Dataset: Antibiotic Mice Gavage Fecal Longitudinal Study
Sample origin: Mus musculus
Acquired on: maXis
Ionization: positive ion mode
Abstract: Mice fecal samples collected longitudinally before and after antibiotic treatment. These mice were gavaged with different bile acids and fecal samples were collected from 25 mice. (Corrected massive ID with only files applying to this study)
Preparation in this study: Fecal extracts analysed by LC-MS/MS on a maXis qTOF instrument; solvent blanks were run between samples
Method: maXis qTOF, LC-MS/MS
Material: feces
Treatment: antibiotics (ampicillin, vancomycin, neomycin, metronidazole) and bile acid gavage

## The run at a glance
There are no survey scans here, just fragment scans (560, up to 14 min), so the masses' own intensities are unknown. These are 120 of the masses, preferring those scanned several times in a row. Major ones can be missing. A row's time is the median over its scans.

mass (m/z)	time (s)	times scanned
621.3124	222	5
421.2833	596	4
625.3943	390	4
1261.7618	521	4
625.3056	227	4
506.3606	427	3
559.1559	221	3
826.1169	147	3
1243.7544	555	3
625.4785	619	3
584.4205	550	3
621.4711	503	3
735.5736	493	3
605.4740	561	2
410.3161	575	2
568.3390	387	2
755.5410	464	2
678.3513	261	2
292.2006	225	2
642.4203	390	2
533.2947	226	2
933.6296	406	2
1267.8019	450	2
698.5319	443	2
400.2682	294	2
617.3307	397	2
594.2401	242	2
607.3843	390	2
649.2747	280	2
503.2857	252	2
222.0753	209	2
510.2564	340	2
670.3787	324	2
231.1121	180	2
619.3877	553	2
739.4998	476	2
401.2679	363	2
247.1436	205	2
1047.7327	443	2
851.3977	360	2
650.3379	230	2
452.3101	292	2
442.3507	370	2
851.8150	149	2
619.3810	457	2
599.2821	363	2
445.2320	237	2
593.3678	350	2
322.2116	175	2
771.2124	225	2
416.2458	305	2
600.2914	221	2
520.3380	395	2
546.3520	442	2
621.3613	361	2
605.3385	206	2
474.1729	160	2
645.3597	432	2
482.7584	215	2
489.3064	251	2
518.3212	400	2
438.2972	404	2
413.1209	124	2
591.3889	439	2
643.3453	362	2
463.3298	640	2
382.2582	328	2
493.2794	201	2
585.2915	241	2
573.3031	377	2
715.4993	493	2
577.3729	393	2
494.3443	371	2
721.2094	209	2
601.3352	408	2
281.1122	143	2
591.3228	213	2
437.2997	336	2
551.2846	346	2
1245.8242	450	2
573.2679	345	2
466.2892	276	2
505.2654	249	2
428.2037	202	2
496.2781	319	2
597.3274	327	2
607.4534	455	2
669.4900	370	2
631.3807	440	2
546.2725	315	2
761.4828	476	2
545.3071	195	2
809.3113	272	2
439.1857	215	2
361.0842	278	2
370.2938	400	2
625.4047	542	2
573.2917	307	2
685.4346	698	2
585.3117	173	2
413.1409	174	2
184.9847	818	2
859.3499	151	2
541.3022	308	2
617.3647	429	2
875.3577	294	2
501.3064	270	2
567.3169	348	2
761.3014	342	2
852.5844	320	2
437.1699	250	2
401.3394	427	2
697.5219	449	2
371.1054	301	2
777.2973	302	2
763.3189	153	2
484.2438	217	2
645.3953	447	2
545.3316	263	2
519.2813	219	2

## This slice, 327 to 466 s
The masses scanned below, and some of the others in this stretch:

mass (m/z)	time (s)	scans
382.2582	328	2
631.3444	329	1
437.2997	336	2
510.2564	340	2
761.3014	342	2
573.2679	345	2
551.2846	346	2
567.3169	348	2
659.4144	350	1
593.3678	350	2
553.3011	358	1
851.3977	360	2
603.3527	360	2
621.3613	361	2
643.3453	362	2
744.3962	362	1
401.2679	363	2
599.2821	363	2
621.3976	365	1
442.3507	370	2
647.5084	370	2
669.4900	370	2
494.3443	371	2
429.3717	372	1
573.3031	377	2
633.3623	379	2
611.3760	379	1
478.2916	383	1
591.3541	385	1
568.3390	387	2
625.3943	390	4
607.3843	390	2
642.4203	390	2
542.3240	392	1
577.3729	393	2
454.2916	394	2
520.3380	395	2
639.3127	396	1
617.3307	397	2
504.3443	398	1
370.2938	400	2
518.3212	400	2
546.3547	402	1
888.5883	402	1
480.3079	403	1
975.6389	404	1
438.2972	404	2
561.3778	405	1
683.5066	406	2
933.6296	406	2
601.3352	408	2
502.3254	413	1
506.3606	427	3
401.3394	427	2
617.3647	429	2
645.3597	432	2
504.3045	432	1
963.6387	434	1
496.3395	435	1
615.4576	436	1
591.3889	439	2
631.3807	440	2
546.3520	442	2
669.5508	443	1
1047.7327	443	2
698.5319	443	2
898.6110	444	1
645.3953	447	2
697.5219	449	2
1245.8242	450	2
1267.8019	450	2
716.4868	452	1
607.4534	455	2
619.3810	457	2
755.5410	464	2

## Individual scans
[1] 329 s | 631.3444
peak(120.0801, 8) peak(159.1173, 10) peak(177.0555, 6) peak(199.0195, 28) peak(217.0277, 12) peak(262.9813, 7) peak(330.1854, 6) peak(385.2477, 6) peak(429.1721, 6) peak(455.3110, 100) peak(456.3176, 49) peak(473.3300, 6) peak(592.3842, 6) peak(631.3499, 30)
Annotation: Ion formula C33H52NaO10+; adduct and structure open. Confidence 0.91.
Fragment ions:
m/z 456.3176 C27H45NaO4+•
m/z 455.3110 C27H44NaO4+
m/z 429.1721 C20H29O10+
m/z 199.0195 C6H8NaO6+

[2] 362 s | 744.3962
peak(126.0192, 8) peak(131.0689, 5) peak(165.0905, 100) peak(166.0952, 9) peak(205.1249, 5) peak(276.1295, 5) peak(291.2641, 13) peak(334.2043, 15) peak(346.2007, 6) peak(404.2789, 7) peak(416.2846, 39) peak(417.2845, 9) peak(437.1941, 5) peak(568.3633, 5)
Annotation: Ion formula C37H62NO12S+; adduct and structure open. Confidence 0.90.
Fragment ions:
m/z 568.3633 C31H54NO6S+
m/z 404.2789 C21H42NO4S+
m/z 205.1249 C10H21O2S+
m/z 165.0905 C10H13O2+
m/z 131.0689 C6H11O3+

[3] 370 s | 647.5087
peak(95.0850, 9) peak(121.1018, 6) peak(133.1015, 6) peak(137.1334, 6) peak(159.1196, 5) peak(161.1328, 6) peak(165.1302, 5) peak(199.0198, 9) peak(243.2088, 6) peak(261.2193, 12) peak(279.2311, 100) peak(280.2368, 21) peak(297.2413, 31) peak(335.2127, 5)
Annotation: Ion formula probably C36H71O9+. Confidence 0.57.
Fragment ions:
m/z 297.2413 C18H33O3+
m/z 279.2311 C18H31O2+
m/z 261.2193 C18H29O+
m/z 243.2088 C18H27+
m/z 95.0850 C7H11+

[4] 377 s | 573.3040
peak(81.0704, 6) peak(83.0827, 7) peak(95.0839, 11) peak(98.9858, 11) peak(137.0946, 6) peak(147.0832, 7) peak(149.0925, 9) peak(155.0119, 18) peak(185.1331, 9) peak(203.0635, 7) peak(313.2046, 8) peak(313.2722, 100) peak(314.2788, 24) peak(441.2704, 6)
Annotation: A weak lead: LPI 16:0, C25H49O12P, [M+H]+. This scan alone may not settle the call. Confidence 0.68.
Fragment ions:
m/z 313.2722 C19H37O3+
m/z 137.0946 C9H13O+
m/z 95.0839 C7H11+

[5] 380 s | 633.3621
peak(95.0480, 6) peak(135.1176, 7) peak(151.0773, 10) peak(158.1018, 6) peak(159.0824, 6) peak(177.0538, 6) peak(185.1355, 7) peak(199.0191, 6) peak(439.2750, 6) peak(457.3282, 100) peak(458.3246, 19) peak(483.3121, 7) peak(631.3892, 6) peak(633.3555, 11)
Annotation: Ion formula probably C33H54NaO10+. This scan alone may not settle the call. Confidence 0.88.
Fragment ions:
m/z 633.3555 precursor
m/z 483.3121 C23H47O10+
m/z 457.3282 C29H45O4+
m/z 199.0191 C6H8NaO6+
m/z 177.0538 C10H9O3+
m/z 95.0480 C6H7O+

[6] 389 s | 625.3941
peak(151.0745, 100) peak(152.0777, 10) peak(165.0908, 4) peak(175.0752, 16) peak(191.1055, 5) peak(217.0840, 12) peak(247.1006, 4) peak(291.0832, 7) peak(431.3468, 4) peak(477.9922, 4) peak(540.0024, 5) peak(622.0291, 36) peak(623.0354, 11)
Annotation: Ion C34H57O10+, likely [M+H]+ of C34H56O10; structure open. Confidence 0.90.
Fragment ions:
m/z 291.0832 C15H15O6+
m/z 217.0840 C13H13O3+
m/z 191.1055 C12H15O2+
m/z 165.0908 C10H13O2+
m/z 151.0745 C9H11O2+

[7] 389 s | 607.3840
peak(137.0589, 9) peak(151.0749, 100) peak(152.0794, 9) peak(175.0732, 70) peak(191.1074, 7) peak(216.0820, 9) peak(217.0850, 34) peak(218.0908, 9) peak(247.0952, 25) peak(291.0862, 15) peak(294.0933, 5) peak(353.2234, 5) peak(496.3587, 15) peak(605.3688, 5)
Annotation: Elutes with scan 6, and the two masses fit one molecule, C34H56O10, as [M+H]+ there and [M+H-H2O]+ here. That would make the ion C34H55O9+.
Fragment ions:
m/z 247.0952 C14H15O4+
m/z 217.0850 C13H13O3+
m/z 175.0732 C11H11O2+
m/z 151.0749 C9H11O2+
m/z 137.0589 C8H9O2+

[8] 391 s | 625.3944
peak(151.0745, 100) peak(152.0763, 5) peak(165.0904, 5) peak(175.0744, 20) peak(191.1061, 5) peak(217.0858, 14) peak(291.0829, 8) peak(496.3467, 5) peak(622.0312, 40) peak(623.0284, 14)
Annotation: Ion C34H57O10+, likely [M+H]+ of C34H56O10; structure open. Confidence 0.89.
Fragment ions:
m/z 191.1061 C12H15O2+
m/z 175.0744 C11H11O2+
m/z 165.0904 C10H13O2+
m/z 151.0745 C9H11O2+

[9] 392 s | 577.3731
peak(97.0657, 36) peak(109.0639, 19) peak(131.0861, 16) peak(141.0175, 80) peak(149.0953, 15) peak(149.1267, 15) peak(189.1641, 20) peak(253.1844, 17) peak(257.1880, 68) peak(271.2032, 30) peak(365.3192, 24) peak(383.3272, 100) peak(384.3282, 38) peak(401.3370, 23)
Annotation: Ion C33H53O8+, likely [M+H]+ of C33H52O8; structure open. Confidence 0.80.
Fragment ions:
m/z 401.3370 C27H45O2+
m/z 383.3272 C27H43O+
m/z 365.3192 C27H41+
m/z 271.2032 C19H27O+
m/z 257.1880 C18H25O+
m/z 149.0953 C10H13O+
m/z 141.0175 C6H5O4+
m/z 109.0639 C7H9O+

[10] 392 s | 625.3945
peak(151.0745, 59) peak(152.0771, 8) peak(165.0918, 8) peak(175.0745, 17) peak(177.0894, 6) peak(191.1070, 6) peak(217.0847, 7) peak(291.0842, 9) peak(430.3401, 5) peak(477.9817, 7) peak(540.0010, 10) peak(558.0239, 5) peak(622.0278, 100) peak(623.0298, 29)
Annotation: Ion C34H57O10+, likely [M+H]+ of C34H56O10; structure open. Some main peaks are unassigned, so the spectrum may be mixed.

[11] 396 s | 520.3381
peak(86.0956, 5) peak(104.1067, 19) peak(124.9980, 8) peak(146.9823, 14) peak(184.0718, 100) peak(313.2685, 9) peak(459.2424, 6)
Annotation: A weak lead: LPC 18:2, C26H50NO7P, [M+H]+. Confidence 0.53.
Fragment ions:
m/z 184.0718 C5H15NO4P+
m/z 146.9823 C4H4O4P+
m/z 124.9980 C2H6O4P+
m/z 104.1067 C5H14NO+
m/z 86.0956 C5H12N+

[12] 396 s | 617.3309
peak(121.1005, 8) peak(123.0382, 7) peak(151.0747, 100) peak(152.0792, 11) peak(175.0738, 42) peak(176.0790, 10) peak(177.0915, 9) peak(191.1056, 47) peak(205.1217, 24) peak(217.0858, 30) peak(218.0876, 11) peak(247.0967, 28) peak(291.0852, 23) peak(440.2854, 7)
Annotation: Ion formula probably C34H49O10+. Confidence 0.75.
Fragment ions:
m/z 291.0852 C15H15O6+
m/z 205.1217 C13H17O2+
m/z 191.1056 C12H15O2+
m/z 175.0738 C11H11O2+
m/z 151.0747 C9H11O2+
m/z 121.1005 C9H13+

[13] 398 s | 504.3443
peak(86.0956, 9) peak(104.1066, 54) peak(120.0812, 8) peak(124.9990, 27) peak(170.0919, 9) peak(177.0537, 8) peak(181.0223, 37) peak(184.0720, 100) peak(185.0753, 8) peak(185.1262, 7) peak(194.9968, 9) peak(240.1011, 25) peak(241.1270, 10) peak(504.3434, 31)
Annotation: A weak lead: LPC O-18:3, C26H50NO6P, [M+H]+. Confidence 0.52.
Fragment ions:
m/z 504.3434 precursor
m/z 184.0720 C5H15NO4P+
m/z 177.0537 C10H9O3+
m/z 170.0919 C5H17NO3P+
m/z 124.9990 C2H6O4P+
m/z 104.1066 C5H14NO+
m/z 86.0956 C5H12N+

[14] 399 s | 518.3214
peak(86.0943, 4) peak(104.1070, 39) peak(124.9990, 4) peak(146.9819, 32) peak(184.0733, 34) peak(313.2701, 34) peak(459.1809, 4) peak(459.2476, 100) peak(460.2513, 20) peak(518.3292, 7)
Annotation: Ion formula C24H50NNaO7P+; adduct and structure open. This scan alone may not settle the call.

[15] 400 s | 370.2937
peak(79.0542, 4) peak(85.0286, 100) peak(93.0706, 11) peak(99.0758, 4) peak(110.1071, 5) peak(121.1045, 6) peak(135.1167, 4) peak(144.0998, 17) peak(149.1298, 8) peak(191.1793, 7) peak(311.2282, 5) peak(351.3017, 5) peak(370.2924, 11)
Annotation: Ion formula C21H40NO4+; adduct and structure open. Confidence 0.99.
Fragment ions:
m/z 370.2924 precursor
m/z 135.1167 C10H15+
m/z 85.0286 C4H5O2+
m/z 79.0542 C6H7+

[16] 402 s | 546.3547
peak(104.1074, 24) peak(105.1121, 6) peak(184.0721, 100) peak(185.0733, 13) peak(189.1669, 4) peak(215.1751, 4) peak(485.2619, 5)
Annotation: Level 3: LPC 20:3 | C28H52NO7P | [M+H]+.
Fragment ions:
m/z 184.0721 C5H15NO4P+

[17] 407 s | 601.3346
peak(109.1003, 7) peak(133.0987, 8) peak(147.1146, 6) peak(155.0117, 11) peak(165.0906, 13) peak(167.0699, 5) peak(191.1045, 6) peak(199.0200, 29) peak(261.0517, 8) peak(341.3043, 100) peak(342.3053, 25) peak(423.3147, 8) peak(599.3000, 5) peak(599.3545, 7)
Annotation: Ion formula probably C27H54O12P+.

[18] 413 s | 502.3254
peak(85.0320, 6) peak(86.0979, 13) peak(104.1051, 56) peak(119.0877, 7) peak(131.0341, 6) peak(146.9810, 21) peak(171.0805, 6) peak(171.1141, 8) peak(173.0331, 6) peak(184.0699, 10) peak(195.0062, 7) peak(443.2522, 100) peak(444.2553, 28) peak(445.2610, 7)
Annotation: Ion formula C24H50NNaO6P+; adduct and structure open. This ion alone may not settle the call.

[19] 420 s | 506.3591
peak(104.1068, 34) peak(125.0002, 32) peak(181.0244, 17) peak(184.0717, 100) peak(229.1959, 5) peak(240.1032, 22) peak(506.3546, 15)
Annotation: Ion formula C26H53NO6P+; adduct and structure open. Confidence 0.98. Class: Glycerophospholipids. This scan alone may not settle the call.
Fragment ions:
m/z 506.3546 precursor
m/z 184.0717 C5H15NO4P+
m/z 181.0244 C5H10O5P+
m/z 104.1068 C5H14NO+

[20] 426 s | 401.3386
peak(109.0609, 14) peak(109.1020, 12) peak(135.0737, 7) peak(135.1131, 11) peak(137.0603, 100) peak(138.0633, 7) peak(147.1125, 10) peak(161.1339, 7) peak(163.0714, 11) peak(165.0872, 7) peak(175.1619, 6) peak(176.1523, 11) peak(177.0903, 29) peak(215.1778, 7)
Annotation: Ion formula probably C27H45O2+. This scan alone may not settle the call.

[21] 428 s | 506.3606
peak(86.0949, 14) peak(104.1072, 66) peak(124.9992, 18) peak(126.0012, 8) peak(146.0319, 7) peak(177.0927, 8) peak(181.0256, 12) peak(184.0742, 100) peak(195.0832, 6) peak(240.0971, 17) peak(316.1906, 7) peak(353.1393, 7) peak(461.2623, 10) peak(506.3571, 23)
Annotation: Ion C26H53NO6P+, likely [M+H]+ of C26H52NO6P; structure open. This scan alone may not settle the call. Confidence 0.81.
Fragment ions:
m/z 506.3571 precursor
m/z 240.0971 C8H19NO5P+
m/z 181.0256 C5H10O5P+
m/z 124.9992 C2H6O4P+
m/z 104.1072 C5H14NO+
m/z 86.0949 C5H12N+

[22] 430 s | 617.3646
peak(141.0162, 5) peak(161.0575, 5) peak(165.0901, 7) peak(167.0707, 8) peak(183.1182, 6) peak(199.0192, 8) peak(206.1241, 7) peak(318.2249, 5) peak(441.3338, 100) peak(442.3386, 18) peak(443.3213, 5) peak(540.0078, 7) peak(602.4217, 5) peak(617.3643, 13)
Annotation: Ion formula probably C33H54NaO9+. Confidence 0.79.
Fragment ions:
m/z 441.3338 C29H45O3+
m/z 199.0192 C6H8NaO6+
m/z 165.0901 C10H13O2+

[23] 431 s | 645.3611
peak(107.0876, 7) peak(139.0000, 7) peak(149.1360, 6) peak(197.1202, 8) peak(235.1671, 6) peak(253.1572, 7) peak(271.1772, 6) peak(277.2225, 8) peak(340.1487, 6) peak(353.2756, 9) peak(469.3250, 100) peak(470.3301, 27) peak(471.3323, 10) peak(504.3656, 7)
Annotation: Ion formula C34H54NaO10+; adduct and structure open. This scan alone may not settle the call. Confidence 0.91.
Fragment ions:
m/z 469.3250 C28H46NaO4+
m/z 253.1572 C18H21O+
m/z 235.1671 C15H23O2+
m/z 139.0000 C4H4NaO4+

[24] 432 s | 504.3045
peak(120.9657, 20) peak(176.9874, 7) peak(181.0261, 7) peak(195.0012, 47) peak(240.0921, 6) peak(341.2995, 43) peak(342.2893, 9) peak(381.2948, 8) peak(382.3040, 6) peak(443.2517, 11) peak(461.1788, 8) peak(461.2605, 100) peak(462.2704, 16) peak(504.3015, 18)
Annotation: A weak lead: LPE 18:0, C23H48NO7P, [M+Na]+. This scan alone may not settle the call. Confidence 0.64.
Fragment ions:
m/z 504.3015 precursor
m/z 461.2605 C21H43NaO7P+ (loss of C2H5N)
m/z 443.2517 C21H41NaO6P+ (loss of C2H7NO)
m/z 382.3040 C19H45NO4P+
m/z 381.2948 C21H42NaO4+
m/z 195.0012 C3H9NaO6P+

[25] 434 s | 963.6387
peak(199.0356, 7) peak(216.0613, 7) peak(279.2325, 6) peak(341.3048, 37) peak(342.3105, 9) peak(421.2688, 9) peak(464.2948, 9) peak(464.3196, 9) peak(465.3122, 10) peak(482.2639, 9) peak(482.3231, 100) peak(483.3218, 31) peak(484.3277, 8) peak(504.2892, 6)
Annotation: Appears at about the same time as scan 24, and the two masses fit one molecule, C23H48NO7P, as [M+Na]+ there and [2M+H]+ here. So this ion is probably C46H97N2O14P2+.
Fragment ions:
m/z 482.3231 C30H44NO4+
m/z 464.3196 C23H46NO8+
m/z 421.2688 C21H42O6P+
m/z 216.0613 C5H15NO6P+
m/z 199.0356 C5H12O6P+

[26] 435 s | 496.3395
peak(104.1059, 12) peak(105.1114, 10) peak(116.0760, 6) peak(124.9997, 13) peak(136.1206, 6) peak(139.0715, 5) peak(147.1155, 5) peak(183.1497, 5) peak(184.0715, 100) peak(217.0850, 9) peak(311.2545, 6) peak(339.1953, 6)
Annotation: Lipid: LPC 16:0 (C24H50NO7P, [M+H]+). The spectrum gives chain length, not branching or attachment site.
Fragment ions:
m/z 217.0850 C13H13O3+
m/z 184.0715 C5H15NO4P+
m/z 147.1155 C11H15+
m/z 124.9997 C2H6O4P+
m/z 104.1059 C5H14NO+

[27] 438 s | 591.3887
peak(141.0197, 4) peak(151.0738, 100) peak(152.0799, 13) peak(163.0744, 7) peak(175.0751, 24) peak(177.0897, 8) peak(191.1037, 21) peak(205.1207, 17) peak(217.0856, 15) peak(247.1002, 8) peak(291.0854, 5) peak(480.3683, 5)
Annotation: Ion formula probably C34H55O8+. This scan alone may not settle the call. Confidence 0.69.
Fragment ions:
m/z 291.0854 C15H15O6+
m/z 205.1207 C13H17O2+
m/z 177.0897 C11H13O2+
m/z 175.0751 C11H11O2+
m/z 163.0744 C10H11O2+
m/z 151.0738 C9H11O2+

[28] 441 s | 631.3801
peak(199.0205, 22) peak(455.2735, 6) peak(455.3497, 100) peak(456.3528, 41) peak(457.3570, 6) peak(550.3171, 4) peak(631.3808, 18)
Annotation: Ion C34H56NaO9+, likely [M+Na]+ of C34H56O9; structure open. Confidence 0.82.
Fragment ions:
m/z 631.3808 precursor
m/z 455.3497 C30H47O3+
m/z 455.2735 C26H40NaO5+
m/z 199.0205 C6H8NaO6+

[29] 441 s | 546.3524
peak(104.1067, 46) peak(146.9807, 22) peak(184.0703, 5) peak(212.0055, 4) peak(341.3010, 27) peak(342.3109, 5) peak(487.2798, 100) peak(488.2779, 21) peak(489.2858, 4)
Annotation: Ion formula C26H54NNaO7P+; adduct and structure open. This scan alone may not settle the call.

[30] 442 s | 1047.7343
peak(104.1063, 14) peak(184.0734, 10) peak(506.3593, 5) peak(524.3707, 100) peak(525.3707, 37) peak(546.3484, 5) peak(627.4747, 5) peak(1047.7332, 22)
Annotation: Ion formula C52H109N2O14P2+; adduct and structure open. Some main peaks are unassigned, so the spectrum may be mixed.

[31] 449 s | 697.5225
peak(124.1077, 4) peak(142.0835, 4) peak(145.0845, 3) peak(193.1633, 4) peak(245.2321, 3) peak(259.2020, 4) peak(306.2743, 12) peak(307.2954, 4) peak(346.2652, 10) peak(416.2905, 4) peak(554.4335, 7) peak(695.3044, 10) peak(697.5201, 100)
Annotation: Ion formula probably C37H75N2NaO6P+. This ion alone may not settle the call.

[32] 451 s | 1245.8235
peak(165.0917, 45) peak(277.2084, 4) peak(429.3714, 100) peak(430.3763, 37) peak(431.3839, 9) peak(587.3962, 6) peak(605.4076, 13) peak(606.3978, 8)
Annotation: Ion formula probably C70H117O18+. This ion alone may not settle the call. Confidence 0.74.
Fragment ions:
m/z 431.3839 C29H51O2+
m/z 429.3714 C29H49O2+

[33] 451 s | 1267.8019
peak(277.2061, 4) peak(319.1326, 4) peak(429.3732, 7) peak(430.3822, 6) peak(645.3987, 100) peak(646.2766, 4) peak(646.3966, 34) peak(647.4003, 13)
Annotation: Ion formula probably C70H116NaO18+. Some main peaks are unassigned, so the spectrum may be mixed.

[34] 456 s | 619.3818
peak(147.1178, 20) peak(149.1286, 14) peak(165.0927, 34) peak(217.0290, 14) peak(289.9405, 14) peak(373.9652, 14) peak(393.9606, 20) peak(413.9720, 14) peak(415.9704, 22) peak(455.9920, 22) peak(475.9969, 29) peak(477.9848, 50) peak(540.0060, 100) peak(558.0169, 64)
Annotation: Ion formula probably C35H55O9+. This scan alone may not settle the call. Some main peaks are unassigned, so the spectrum may be mixed.

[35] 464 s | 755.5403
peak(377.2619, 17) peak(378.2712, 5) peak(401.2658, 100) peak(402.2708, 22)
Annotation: Candidate ion formulas, none certain: C41H75N2O10+ 0.31.

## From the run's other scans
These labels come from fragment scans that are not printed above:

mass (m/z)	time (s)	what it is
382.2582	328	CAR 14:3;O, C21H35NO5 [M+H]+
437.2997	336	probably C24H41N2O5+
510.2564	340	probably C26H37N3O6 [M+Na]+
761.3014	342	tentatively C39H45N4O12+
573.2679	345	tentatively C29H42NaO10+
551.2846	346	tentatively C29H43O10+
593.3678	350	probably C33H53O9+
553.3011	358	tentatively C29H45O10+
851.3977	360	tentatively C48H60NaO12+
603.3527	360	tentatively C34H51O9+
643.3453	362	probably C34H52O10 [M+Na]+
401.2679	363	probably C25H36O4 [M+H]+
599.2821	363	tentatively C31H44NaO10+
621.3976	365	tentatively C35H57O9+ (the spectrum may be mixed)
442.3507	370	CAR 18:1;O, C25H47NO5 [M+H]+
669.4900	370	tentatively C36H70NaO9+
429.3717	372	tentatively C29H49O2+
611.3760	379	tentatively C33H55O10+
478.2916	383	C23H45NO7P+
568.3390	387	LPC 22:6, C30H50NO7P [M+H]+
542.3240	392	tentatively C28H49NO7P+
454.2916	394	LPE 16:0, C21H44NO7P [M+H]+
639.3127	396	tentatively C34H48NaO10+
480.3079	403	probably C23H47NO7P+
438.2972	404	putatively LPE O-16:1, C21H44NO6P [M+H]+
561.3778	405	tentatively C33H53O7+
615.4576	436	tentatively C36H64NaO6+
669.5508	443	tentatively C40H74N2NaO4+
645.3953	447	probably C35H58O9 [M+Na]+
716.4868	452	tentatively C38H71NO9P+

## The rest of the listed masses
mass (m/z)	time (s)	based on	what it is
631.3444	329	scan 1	C33H52NaO10+
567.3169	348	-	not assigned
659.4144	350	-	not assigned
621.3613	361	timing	probably [M+H]+ of the molecule that gives 643.3453 (C34H52O10)
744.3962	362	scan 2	C37H62NO12S+
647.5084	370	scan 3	tentatively C36H71O9+
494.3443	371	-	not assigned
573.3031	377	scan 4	tentatively LPI 16:0, C25H49O12P [M+H]+
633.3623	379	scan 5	tentatively C33H54NaO10+
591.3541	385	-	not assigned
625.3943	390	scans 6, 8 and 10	probably C34H56O10 [M+H]+
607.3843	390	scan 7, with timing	probably [M+H-H2O]+ of the molecule that gives 625.3943 (C34H56O10)
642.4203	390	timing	probably [M+NH4]+ of the molecule that gives 625.3943 (C34H56O10)
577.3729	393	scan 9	probably C33H52O8 [M+H]+
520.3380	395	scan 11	tentatively LPC 18:2, C26H50NO7P [M+H]+
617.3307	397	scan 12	tentatively C34H49O10+
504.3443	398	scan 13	tentatively LPC O-18:3, C26H50NO6P [M+H]+
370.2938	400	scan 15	C21H40NO4+
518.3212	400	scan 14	probably C24H50NNaO7P+
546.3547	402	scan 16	LPC 20:3, C28H52NO7P [M+H]+
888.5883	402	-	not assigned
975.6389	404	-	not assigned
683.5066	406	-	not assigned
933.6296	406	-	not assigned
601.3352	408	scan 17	tentatively C27H54O12P+
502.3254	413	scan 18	probably C24H50NNaO6P+
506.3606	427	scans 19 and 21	probably C26H52NO6P [M+H]+
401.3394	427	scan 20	tentatively C27H45O2+
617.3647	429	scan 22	tentatively C33H54NaO9+
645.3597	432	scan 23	probably C34H54NaO10+
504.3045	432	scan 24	tentatively LPE 18:0, C23H48NO7P [M+Na]+
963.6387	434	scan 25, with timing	probably [2M+H]+ of the molecule that gives 504.3045 (tentatively LPE 18:0)
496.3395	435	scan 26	LPC 16:0, C24H50NO7P [M+H]+
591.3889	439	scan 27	tentatively C34H55O8+
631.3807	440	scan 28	probably C34H56O9 [M+Na]+
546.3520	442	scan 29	probably C26H54NNaO7P+
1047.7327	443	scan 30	probably C52H109N2O14P2+ (the spectrum may be mixed)
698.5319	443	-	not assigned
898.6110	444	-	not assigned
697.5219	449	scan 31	tentatively C37H75N2NaO6P+
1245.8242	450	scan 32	tentatively C70H117O18+
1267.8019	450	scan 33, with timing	probably [2M+Na]+ of the molecule that gives 645.3953 (C35H58O9)
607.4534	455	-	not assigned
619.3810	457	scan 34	tentatively C35H55O9+ (the spectrum may be mixed)
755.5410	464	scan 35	not assigned

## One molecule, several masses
- At 362 s, 2 masses probably come from one molecule, C34H52O10: 643.3453 [M+Na]+ and 621.3613 [M+H]+.
- At 390 s, 3 masses probably come from one molecule, C34H56O10: 625.3943 [M+H]+, 642.4203 [M+NH4]+ and 607.3843 [M+H-H2O]+.
- At 432 s, 2 masses probably come from one molecule, tentatively LPE 18:0 (C23H48NO7P): 504.3045 [M+Na]+ and 963.6387 [2M+H]+.
- At 447 s, 2 masses probably come from one molecule, C35H58O9: 645.3953 [M+Na]+ and 1267.8019 [2M+Na]+.